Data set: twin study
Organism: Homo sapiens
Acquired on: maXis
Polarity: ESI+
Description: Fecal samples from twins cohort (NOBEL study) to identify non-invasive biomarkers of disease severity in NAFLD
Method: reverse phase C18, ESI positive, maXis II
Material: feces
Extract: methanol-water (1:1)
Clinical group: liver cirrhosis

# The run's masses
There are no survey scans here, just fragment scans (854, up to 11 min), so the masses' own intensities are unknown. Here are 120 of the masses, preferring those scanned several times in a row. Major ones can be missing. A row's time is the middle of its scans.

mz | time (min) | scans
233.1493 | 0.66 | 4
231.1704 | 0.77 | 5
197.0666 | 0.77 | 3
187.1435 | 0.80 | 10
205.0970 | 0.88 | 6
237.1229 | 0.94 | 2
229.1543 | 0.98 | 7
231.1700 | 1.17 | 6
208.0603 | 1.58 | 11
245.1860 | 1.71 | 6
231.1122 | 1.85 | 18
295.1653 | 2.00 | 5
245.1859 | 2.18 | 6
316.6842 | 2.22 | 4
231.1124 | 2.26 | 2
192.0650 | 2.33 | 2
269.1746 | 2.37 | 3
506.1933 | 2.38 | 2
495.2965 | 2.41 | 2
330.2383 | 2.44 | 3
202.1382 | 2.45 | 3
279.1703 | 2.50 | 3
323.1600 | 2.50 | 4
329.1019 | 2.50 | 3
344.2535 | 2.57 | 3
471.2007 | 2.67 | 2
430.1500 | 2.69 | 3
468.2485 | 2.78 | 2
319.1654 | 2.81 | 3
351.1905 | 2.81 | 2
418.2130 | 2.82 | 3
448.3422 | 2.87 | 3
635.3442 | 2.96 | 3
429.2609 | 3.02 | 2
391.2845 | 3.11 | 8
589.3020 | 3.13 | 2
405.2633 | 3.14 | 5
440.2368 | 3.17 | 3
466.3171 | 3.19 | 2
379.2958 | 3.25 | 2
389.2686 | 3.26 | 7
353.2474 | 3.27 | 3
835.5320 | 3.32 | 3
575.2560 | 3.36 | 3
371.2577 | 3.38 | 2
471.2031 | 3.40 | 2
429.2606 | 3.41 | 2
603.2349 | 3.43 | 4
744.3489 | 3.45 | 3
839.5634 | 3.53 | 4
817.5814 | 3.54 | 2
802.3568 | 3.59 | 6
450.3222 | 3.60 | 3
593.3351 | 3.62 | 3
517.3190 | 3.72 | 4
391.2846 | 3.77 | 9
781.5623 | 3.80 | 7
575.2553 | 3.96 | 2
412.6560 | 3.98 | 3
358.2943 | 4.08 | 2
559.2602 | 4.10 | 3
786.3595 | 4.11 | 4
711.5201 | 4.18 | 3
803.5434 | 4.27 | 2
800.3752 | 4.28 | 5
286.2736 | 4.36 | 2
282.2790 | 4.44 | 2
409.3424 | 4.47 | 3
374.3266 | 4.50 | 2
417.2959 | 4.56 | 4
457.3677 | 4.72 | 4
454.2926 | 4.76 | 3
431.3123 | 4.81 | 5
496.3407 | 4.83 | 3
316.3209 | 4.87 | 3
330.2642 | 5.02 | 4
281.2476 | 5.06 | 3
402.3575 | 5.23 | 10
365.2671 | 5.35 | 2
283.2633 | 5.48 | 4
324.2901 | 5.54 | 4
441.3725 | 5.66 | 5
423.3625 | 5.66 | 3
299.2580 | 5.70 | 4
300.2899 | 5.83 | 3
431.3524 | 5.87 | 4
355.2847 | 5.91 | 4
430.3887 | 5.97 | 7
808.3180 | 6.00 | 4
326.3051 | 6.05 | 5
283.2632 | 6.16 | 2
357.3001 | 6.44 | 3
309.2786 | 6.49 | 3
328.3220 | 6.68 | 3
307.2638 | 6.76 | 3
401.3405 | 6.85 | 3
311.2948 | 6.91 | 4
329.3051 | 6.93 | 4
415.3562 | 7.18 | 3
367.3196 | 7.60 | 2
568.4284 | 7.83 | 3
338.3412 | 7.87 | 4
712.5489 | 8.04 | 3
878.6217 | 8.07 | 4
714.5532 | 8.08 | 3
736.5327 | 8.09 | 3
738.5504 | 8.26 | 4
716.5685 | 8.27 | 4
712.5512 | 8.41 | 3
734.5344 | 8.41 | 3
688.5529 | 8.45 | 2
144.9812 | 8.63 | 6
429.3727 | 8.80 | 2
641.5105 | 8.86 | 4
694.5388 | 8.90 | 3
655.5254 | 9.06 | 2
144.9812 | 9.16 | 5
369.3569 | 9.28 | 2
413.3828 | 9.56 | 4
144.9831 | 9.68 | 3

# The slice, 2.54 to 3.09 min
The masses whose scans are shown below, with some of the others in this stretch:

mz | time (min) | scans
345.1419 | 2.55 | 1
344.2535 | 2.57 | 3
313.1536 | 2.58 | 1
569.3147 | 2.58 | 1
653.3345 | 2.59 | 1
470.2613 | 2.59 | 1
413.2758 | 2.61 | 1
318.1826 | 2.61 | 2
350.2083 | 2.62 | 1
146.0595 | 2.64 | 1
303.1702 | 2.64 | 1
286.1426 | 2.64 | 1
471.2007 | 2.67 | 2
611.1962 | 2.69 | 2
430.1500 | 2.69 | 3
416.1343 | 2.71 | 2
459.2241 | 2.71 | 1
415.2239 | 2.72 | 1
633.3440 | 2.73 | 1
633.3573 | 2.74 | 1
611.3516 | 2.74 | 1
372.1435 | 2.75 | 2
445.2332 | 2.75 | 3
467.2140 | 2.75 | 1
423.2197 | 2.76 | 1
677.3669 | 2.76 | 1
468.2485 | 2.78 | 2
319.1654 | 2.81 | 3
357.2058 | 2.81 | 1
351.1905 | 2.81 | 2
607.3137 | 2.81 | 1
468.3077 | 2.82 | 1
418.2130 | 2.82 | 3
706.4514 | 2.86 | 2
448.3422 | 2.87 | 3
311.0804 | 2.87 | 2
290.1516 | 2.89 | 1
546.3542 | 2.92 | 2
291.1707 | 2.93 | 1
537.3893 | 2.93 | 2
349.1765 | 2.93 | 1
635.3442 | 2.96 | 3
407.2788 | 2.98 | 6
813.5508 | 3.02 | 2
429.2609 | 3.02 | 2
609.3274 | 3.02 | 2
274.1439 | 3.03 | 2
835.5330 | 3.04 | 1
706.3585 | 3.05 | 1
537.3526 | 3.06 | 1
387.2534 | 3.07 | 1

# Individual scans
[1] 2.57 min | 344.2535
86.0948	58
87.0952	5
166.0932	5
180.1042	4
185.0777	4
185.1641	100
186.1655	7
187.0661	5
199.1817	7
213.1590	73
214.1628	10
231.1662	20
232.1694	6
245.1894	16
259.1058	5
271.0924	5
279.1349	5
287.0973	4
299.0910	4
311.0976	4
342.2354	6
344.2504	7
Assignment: Best ion formula, uncertain: C17H34N3O4+. This scan alone may not settle the call.
Peak assignments:
344.2504 C17H34N3O4+ (precursor)
213.1590 C11H21N2O2+ (loss of C6H13NO2)
185.1641 C10H21N2O+ (loss of C7H13NO3)
Structure candidates for C17H33N3O4 [M+H]+, most likely first:
Val-Ile-Ile, CCC(C)C(NC(=O)C(NC(=O)C(N)C(C)C)C(C)CC)C(=O)O, p=6%
Leu-Val-Ile, CCC(C)C(NC(=O)C(NC(=O)C(N)CC(C)C)C(C)C)C(=O)O, p=6%
Ile-Val-Ile, CCC(C)C(N)C(=O)NC(C(=O)NC(C(=O)O)C(C)CC)C(C)C, p=4%
Val-Ile-Leu, CCC(C)C(NC(=O)C(N)C(C)C)C(=O)NC(CC(C)C)C(=O)O, p=4%
Ile-Val-Leu, CCC(C)C(N)C(=O)NC(C(=O)NC(CC(C)C)C(=O)O)C(C)C, p=3%
something else, p=77%

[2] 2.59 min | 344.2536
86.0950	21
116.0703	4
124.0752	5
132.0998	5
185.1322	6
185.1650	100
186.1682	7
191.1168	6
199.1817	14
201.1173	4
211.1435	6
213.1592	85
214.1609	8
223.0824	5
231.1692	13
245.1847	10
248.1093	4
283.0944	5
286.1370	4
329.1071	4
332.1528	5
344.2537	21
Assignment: Best ion formula, uncertain: C17H34N3O4+. This scan alone may not settle the call.

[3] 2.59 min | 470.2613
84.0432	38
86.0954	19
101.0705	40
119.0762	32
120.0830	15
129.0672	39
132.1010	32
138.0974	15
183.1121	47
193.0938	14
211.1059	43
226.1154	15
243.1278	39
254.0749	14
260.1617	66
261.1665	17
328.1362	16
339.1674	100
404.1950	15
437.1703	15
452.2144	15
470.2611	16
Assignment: Low-mass fragments fit 132.1010 C6H14NO2+, 101.0705 C4H9N2O+.

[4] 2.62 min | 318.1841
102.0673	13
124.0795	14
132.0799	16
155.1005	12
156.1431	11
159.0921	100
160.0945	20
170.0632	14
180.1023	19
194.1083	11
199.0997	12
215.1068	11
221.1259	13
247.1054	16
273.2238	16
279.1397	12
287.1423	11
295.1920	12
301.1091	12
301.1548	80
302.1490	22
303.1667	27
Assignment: Low-mass fragments fit 132.0799 C9H10N+.

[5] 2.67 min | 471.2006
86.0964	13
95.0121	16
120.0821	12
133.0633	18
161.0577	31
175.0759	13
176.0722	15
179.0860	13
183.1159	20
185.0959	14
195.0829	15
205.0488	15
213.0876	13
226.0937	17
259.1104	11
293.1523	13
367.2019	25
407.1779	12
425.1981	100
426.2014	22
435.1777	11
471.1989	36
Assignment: Neutral losses: 2 H2O to 435.1777. Low-mass fragments fit 95.0121 C5H3O2+, 86.0964 C5H12N+.

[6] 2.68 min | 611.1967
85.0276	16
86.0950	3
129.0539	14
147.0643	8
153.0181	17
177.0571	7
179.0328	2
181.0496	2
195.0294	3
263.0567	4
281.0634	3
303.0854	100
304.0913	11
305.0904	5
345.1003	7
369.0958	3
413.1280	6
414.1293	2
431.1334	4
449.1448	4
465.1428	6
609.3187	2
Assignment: Level 3: C28H34O15 | [M+H]+ | Hesperidin or isomer | COc1ccc(C2CC(=O)c3c(O)cc(OC4OC(COC5OC(C)C(O)C(O)C5O)C(O)C(O)C4O)cc3O2)cc1O The spectrum does not separate it from 7-[(2-O-alpha-L-Rhamnopyranosyl-beta-D-glucopyranosyl)oxy]-4',5-dihydroxy-3'-methoxyflavanone (COc1cc(C2CC(=O)c3c(O)cc(OC4OC(CO)C(O)C(O)C4OC4OC(C)C(O)C(O)C4O)cc3O2)ccc1O). Class: Phenylpropanoids and polyketides / Flavonoids.
Peak assignments:
413.1280 C15H25O13+ (loss of C13H10O2)
369.0958 C20H17O7+
345.1003 C11H21O12+
303.0854 C16H15O6+
281.0634 C13H13O7+
179.0328 C9H7O4+
153.0181 C7H5O4+
147.0643 C6H11O4+
129.0539 C6H9O3+
85.0276 C4H5O2+

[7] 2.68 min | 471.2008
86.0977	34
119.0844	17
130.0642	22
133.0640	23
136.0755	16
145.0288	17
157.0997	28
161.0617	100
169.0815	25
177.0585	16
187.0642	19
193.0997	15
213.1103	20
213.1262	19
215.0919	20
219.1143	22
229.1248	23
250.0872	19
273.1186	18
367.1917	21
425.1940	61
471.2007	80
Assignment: Neutral losses: CH2O2 to 425.1940. Low-mass fragments fit 136.0755 C8H10NO+, 130.0642 C9H8N+, 119.0844 C9H11+. Commonly read as 136.0755 (tyrosine immonium), 130.0642 (indole methylene), though other structures fit.

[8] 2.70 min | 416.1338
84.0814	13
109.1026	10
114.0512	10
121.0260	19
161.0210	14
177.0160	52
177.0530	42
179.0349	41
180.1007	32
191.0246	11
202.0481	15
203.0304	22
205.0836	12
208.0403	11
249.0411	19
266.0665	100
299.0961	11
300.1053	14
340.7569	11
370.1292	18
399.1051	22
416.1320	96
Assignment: Neutral losses: NH3 to 399.1051.

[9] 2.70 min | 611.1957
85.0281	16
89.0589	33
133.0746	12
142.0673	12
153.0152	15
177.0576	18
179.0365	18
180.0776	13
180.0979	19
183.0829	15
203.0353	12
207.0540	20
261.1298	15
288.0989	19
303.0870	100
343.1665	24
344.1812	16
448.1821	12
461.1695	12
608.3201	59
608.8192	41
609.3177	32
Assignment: Ion formula C28H35O15+; adduct and structure open. This scan alone may not settle the call.

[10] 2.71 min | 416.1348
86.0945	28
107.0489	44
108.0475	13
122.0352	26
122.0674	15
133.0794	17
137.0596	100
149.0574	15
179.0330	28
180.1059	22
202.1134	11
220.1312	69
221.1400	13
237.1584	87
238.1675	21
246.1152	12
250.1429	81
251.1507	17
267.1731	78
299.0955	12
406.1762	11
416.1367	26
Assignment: Low-mass fragments fit 137.0596 C8H9O2+, 107.0489 C7H7O+.

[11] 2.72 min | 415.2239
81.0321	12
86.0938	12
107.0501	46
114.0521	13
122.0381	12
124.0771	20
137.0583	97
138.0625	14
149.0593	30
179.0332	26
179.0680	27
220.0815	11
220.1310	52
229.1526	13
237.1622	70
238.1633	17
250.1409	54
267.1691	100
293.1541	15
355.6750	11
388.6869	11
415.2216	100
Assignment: Likely formula C23H30N2O5 ([M+H]+, ion C23H31N2O5+). This scan alone may not settle the call.
Peak assignments:
415.2216 C23H31N2O5+ (precursor)
267.1691 C14H23N2O3+ (loss of C9H8O2)
237.1622 C18H21+ (loss of C5H10N2O5)
179.0332 C9H7O4+
149.0593 C9H9O2+
137.0583 C8H9O2+
81.0321 C5H5O+
Structure candidates for C23H30N2O5 [M+H]+, most likely first:
COc1cc(CCC(=O)NCCCCNC(=O)CCc2ccc(O)cc2)ccc1O (in silico), p=12%
something else, p=88%

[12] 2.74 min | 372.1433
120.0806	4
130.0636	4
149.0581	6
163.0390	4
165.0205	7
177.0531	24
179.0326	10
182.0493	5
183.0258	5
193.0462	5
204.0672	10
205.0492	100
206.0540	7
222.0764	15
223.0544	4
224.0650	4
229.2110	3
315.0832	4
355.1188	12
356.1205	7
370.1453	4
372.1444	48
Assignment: Best ion formula, uncertain: C20H22NO6+. This scan alone may not settle the call.
Peak assignments:
372.1444 C20H22NO6+ (precursor)
205.0492 C11H9O4+ (loss of C9H13NO2)
179.0326 C9H7O4+ (loss of C11H15NO2)
177.0531 C10H9O3+ (loss of C10H13NO3)
149.0581 C9H9O2+
130.0636 C9H8N+
120.0806 C8H10N+

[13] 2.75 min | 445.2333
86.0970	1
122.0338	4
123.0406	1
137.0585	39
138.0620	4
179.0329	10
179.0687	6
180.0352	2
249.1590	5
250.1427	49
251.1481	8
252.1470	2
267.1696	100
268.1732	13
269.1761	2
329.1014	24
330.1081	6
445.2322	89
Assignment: [M+H]+ of C24H32N2O6; best candidate, uncertain: JBIR-94, COc1cc(CCC(=O)NCCCCNC(=O)CCc2ccc(O)c(OC)c2)ccc1O. Likely class: Phenols.
Peak assignments:
445.2322 C24H33N2O6+ (precursor)
329.1014 C18H17O6+ (loss of C6H16N2)
267.1696 C14H23N2O3+ (loss of C10H10O3)
250.1427 C14H20NO3+ (loss of C10H13NO3)
249.1590 C14H21N2O2+ (loss of C10H12O4)
179.0687 C10H11O3+
179.0329 C9H7O4+
137.0585 C8H9O2+
Structure candidates for C24H32N2O6 [M+H]+, most likely first:
JBIR-94, COc1cc(CCC(=O)NCCCCNC(=O)CCc2ccc(O)c(OC)c2)ccc1O, p=65%
something else, p=35%

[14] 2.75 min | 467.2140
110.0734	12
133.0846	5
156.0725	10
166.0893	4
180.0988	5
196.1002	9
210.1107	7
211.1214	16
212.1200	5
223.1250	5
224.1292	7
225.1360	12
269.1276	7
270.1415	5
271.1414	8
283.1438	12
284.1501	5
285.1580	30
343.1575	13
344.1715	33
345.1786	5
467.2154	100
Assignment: Elutes with scan 13, and the two masses fit one molecule, C24H32N2O6, as [M+H]+ there and [M+Na]+ here. [M+Na]+ of C24H32N2O6; best candidate, uncertain: JBIR-94, COc1cc(CCC(=O)NCCCCNC(=O)CCc2ccc(O)c(OC)c2)ccc1O. Likely class: Phenols. This ion alone may not settle the call.
Peak assignments:
467.2154 C24H32N2NaO6+ (precursor)
345.1786 C19H25N2O4+ (loss of C5H7NaO2)
344.1715 C19H24N2O4+•
285.1580 C17H21N2O2+ (loss of C7H11NaO4)
271.1414 C14H20N2NaO2+ (loss of C10H12O4)
269.1276 C16H17N2O2+ (loss of C8H15NaO4)
225.1360 C13H18N2Na+
224.1292 C15H16N2+•
211.1214 C14H15N2+
210.1107 C11H16NO3+
180.0988 C8H15NNaO2+

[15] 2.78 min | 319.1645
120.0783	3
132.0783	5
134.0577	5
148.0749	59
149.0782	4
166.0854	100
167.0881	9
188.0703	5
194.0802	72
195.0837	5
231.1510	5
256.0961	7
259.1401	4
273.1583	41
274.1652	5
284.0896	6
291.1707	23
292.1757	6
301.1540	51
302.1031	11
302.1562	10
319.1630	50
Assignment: Likely formula C17H22N2O4 ([M+H]+, ion C17H23N2O4+).
Peak assignments:
319.1630 C17H23N2O4+ (precursor)
301.1540 C17H21N2O3+ (loss of H2O)
273.1583 C16H21N2O2+ (loss of CH2O2)
256.0961 C15H14NO3+
194.0802 C10H12NO3+ (loss of C7H11NO)
188.0703 C11H10NO2+ (loss of C6H13NO2)
166.0854 C9H12NO2+ (loss of C8H11NO2)
148.0749 C9H10NO+ (loss of C8H13NO3)

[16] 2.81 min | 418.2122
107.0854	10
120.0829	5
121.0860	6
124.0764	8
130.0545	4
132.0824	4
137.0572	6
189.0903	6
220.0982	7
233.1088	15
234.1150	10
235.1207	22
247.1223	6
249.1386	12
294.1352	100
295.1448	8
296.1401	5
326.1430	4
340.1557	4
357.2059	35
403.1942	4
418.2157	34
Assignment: Best ion formula, uncertain: C25H28N3O3+.
Peak assignments:
294.1352 C18H18N2O2+•
247.1223 C17H15N2+ (loss of C8H13NO3)
234.1150 C16H14N2+•
189.0903 C12H13O2+
121.0860 C5H13O3+
107.0854 C8H11+

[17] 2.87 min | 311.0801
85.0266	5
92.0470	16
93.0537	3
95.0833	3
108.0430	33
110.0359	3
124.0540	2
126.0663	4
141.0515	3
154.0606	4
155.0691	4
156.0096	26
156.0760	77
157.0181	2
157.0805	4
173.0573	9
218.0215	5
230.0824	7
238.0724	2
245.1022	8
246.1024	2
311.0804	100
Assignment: Formula C12H14N4O4S, ion [M+H]+. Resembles Sulfadimethoxine (COc1cc(NS(=O)(=O)c2ccc(N)cc2)nc(OC)n1) but not peak for peak; possibly an isomer. The spectrum does not separate it from Sulfadoxine (COc1ncnc(NS(=O)(=O)c2ccc(N)cc2)c1OC).
Peak assignments:
311.0804 C12H15N4O4S+ (precursor)
245.1022 C12H13N4O2+ (loss of H2O2S)
218.0215 C6H8N3O4S+ (loss of C6H7N)
173.0573 C9H7N3O+•
156.0760 C6H10N3O2+ (loss of C6H5NO2S)
155.0691 C8H11O3+ (loss of C4H4N4OS)
154.0606 C6H8N3O2+ (loss of C6H7NO2S)
126.0663 C5H8N3O+ (loss of C7H7NO3S)
108.0430 C6H6NO+
93.0537 C3H9O3+

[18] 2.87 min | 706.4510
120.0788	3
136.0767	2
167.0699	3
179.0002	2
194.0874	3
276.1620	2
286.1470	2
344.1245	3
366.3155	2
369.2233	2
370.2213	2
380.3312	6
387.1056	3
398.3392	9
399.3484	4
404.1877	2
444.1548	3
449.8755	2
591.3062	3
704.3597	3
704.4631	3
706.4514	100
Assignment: Best ion formula, uncertain: C39H64NO10+. This scan alone may not settle the call.

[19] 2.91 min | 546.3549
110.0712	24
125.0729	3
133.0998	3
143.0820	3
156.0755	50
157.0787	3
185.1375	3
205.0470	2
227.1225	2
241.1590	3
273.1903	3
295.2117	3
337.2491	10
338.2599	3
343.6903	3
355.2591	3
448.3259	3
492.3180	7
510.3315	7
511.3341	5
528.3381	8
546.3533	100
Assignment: Formula C30H47N3O6, ion [M+H]+. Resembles His-CA (C12CC(O)C3(C)C(C(C)CCC(=O)NC(Cc4c[nH]cn4)C(=O)O)CCC3C1C(O)CC1CC(O)CCC12C) but not peak for peak; possibly an isomer. The spectrum does not separate it from His-bMCA (CC(CCC(=O)NC(Cc1c[nH]cn1)C(=O)O)C1CCC2C3C(O)C(O)C4CC(O)CCC4(C)C3CCC12C).
Peak assignments:
546.3533 C30H48N3O6+ (precursor)
510.3315 C30H44N3O4+ (loss of 2 H2O)
492.3180 C30H42N3O3+ (loss of 3 H2O)
337.2491 C22H31N3+•
156.0755 C6H10N3O2+
110.0712 C5H8N3+

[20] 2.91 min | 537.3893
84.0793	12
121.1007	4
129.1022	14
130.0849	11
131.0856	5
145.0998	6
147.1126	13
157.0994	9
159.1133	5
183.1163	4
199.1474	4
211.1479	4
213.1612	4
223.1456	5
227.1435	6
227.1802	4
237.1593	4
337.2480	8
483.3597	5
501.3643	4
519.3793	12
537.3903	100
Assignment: Ion formula C30H53N2O6+; adduct and structure open. Likely class: Steroids and steroid derivatives.
Peak assignments:
537.3903 C30H53N2O6+ (precursor)
337.2480 C19H33N2O3+
237.1593 C13H21N2O2+
211.1479 C16H19+
199.1474 C15H19+
183.1163 C14H15+
147.1126 C6H15N2O2+
145.0998 C11H13+
130.0849 C6H12NO2+
129.1022 C6H13N2O+
121.1007 C9H13+
Structure candidates for C30H52N2O6 [M+H]+, most likely first:
Lys-CA, CC(CCC(=O)NC(CCCCN)C(=O)O)C1CCC2C3C(O)CC4CC(O)CCC4(C)C3CC(O)C12C, p=20%
CC(CCC(=O)NCCCCC(N)C(=O)O)C1CCC2C3C(O)C(O)C4CC(O)CCC4(C)C3CCC12C (in silico), p=6%
Lys-bMCA, CC(CCC(=O)NC(CCCCN)C(=O)O)C1CCC2C3C(O)C(O)C4CC(O)CCC4(C)C3CCC12C (in silico), p=4%
something else, p=70%

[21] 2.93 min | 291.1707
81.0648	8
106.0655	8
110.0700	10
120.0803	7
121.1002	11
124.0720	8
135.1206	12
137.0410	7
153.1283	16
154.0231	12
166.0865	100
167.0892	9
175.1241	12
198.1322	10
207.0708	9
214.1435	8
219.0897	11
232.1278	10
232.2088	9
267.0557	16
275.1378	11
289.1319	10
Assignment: Best ion formula, uncertain: C16H23N2O3+. This scan alone may not settle the call.

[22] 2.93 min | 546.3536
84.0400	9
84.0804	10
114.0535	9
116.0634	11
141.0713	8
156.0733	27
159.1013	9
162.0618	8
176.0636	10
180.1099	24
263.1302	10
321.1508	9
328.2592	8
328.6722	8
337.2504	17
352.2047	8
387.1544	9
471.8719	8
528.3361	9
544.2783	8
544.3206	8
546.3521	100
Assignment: Best ion formula, uncertain: C30H48N3O6+. This scan alone may not settle the call.

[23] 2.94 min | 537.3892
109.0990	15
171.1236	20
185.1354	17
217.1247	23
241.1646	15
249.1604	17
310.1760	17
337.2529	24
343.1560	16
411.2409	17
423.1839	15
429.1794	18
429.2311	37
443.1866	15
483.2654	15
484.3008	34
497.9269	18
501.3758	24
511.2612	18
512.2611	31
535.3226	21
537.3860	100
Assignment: Ion formula C30H53N2O6+; adduct and structure open. This scan alone may not settle the call. Some main peaks are unassigned, so the spectrum may be mixed.

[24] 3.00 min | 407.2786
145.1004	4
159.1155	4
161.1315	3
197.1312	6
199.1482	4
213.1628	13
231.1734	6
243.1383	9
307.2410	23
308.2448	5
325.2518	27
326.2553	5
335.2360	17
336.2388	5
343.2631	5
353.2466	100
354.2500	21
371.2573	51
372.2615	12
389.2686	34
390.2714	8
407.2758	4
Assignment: Ion formula C24H39O5+; adduct and structure open. Likely class: Steroids and steroid derivatives.
Peak assignments:
407.2758 C24H39O5+ (precursor)
371.2573 C24H35O3+ (loss of 2 H2O)
353.2466 C24H33O2+ (loss of 3 H2O)
335.2360 C24H31O+
325.2518 C23H33O+
307.2410 C23H31+
231.1734 C16H23O+ (loss of C8H16O4)
213.1628 C16H21+ (loss of C8H18O5)
197.1312 C15H17+
145.1004 C11H13+

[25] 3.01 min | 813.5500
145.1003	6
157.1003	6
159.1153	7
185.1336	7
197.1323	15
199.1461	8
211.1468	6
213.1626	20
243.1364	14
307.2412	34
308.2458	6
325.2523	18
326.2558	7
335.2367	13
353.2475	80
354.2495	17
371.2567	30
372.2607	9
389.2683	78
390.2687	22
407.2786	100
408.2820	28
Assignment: Ion formula C48H77O10+; adduct and structure open.

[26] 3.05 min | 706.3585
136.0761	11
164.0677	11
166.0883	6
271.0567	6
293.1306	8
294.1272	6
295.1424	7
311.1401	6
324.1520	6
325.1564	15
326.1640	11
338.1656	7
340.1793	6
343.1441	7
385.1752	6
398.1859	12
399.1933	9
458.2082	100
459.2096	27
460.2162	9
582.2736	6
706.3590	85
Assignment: Unknown.

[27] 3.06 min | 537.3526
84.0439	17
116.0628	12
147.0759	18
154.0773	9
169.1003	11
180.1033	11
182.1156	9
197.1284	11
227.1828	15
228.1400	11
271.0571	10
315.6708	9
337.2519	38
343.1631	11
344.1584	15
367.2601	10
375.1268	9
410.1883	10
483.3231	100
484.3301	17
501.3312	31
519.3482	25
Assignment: Likely formula C29H48N2O7 ([M+H]+, ion C29H49N2O7+).

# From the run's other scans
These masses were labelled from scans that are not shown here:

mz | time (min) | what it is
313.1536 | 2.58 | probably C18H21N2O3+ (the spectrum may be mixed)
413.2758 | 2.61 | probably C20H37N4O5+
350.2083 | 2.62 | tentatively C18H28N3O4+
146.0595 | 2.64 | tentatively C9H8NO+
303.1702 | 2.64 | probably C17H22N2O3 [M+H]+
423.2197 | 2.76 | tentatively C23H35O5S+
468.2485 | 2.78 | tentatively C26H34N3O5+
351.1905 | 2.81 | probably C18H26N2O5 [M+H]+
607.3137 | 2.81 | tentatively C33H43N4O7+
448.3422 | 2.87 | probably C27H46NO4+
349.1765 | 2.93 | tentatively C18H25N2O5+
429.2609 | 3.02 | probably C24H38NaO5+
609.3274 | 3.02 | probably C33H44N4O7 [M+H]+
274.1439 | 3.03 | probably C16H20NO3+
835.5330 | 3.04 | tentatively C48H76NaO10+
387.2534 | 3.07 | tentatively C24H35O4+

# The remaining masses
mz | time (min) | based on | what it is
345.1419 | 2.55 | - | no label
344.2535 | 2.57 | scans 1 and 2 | tentatively C17H34N3O4+
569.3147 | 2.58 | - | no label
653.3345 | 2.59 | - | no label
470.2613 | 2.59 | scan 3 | no label
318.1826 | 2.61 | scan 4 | no label
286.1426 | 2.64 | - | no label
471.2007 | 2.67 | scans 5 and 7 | no label
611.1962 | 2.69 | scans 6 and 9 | tentatively Hesperidin or an isomer, C28H34O15 [M+H]+
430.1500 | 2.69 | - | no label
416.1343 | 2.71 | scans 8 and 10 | no label
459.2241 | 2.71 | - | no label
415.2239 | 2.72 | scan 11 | probably C23H30N2O5 [M+H]+
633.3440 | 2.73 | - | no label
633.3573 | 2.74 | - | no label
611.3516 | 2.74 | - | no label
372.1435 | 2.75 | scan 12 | tentatively C20H22NO6+
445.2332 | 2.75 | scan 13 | tentatively JBIR-94, C24H32N2O6 [M+H]+
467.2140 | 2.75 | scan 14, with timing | probably [M+Na]+ of the molecule that gives 445.2332 (tentatively JBIR-94)
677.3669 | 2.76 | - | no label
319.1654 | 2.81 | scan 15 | probably C17H22N2O4 [M+H]+
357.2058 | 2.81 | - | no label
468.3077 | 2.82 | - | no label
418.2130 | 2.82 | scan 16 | tentatively C25H28N3O3+
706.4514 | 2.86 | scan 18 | tentatively C39H64NO10+
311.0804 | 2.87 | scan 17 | tentatively Sulfadimethoxine or an isomer, C12H14N4O4S [M+H]+, often an added standard
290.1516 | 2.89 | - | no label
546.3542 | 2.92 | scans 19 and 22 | tentatively His-CA or an isomer, C30H47N3O6 [M+H]+
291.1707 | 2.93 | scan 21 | tentatively C16H23N2O3+
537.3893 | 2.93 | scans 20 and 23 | C30H53N2O6+
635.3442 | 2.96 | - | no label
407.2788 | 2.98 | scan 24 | C24H39O5+
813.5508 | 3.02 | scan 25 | probably C48H77O10+
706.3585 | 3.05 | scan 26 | no label
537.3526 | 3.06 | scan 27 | probably C29H48N2O7 [M+H]+

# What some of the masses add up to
- At 2.75 min, 2 masses probably come from one molecule, tentatively JBIR-94 (C24H32N2O6): 445.2332 [M+H]+ and 467.2140 [M+Na]+.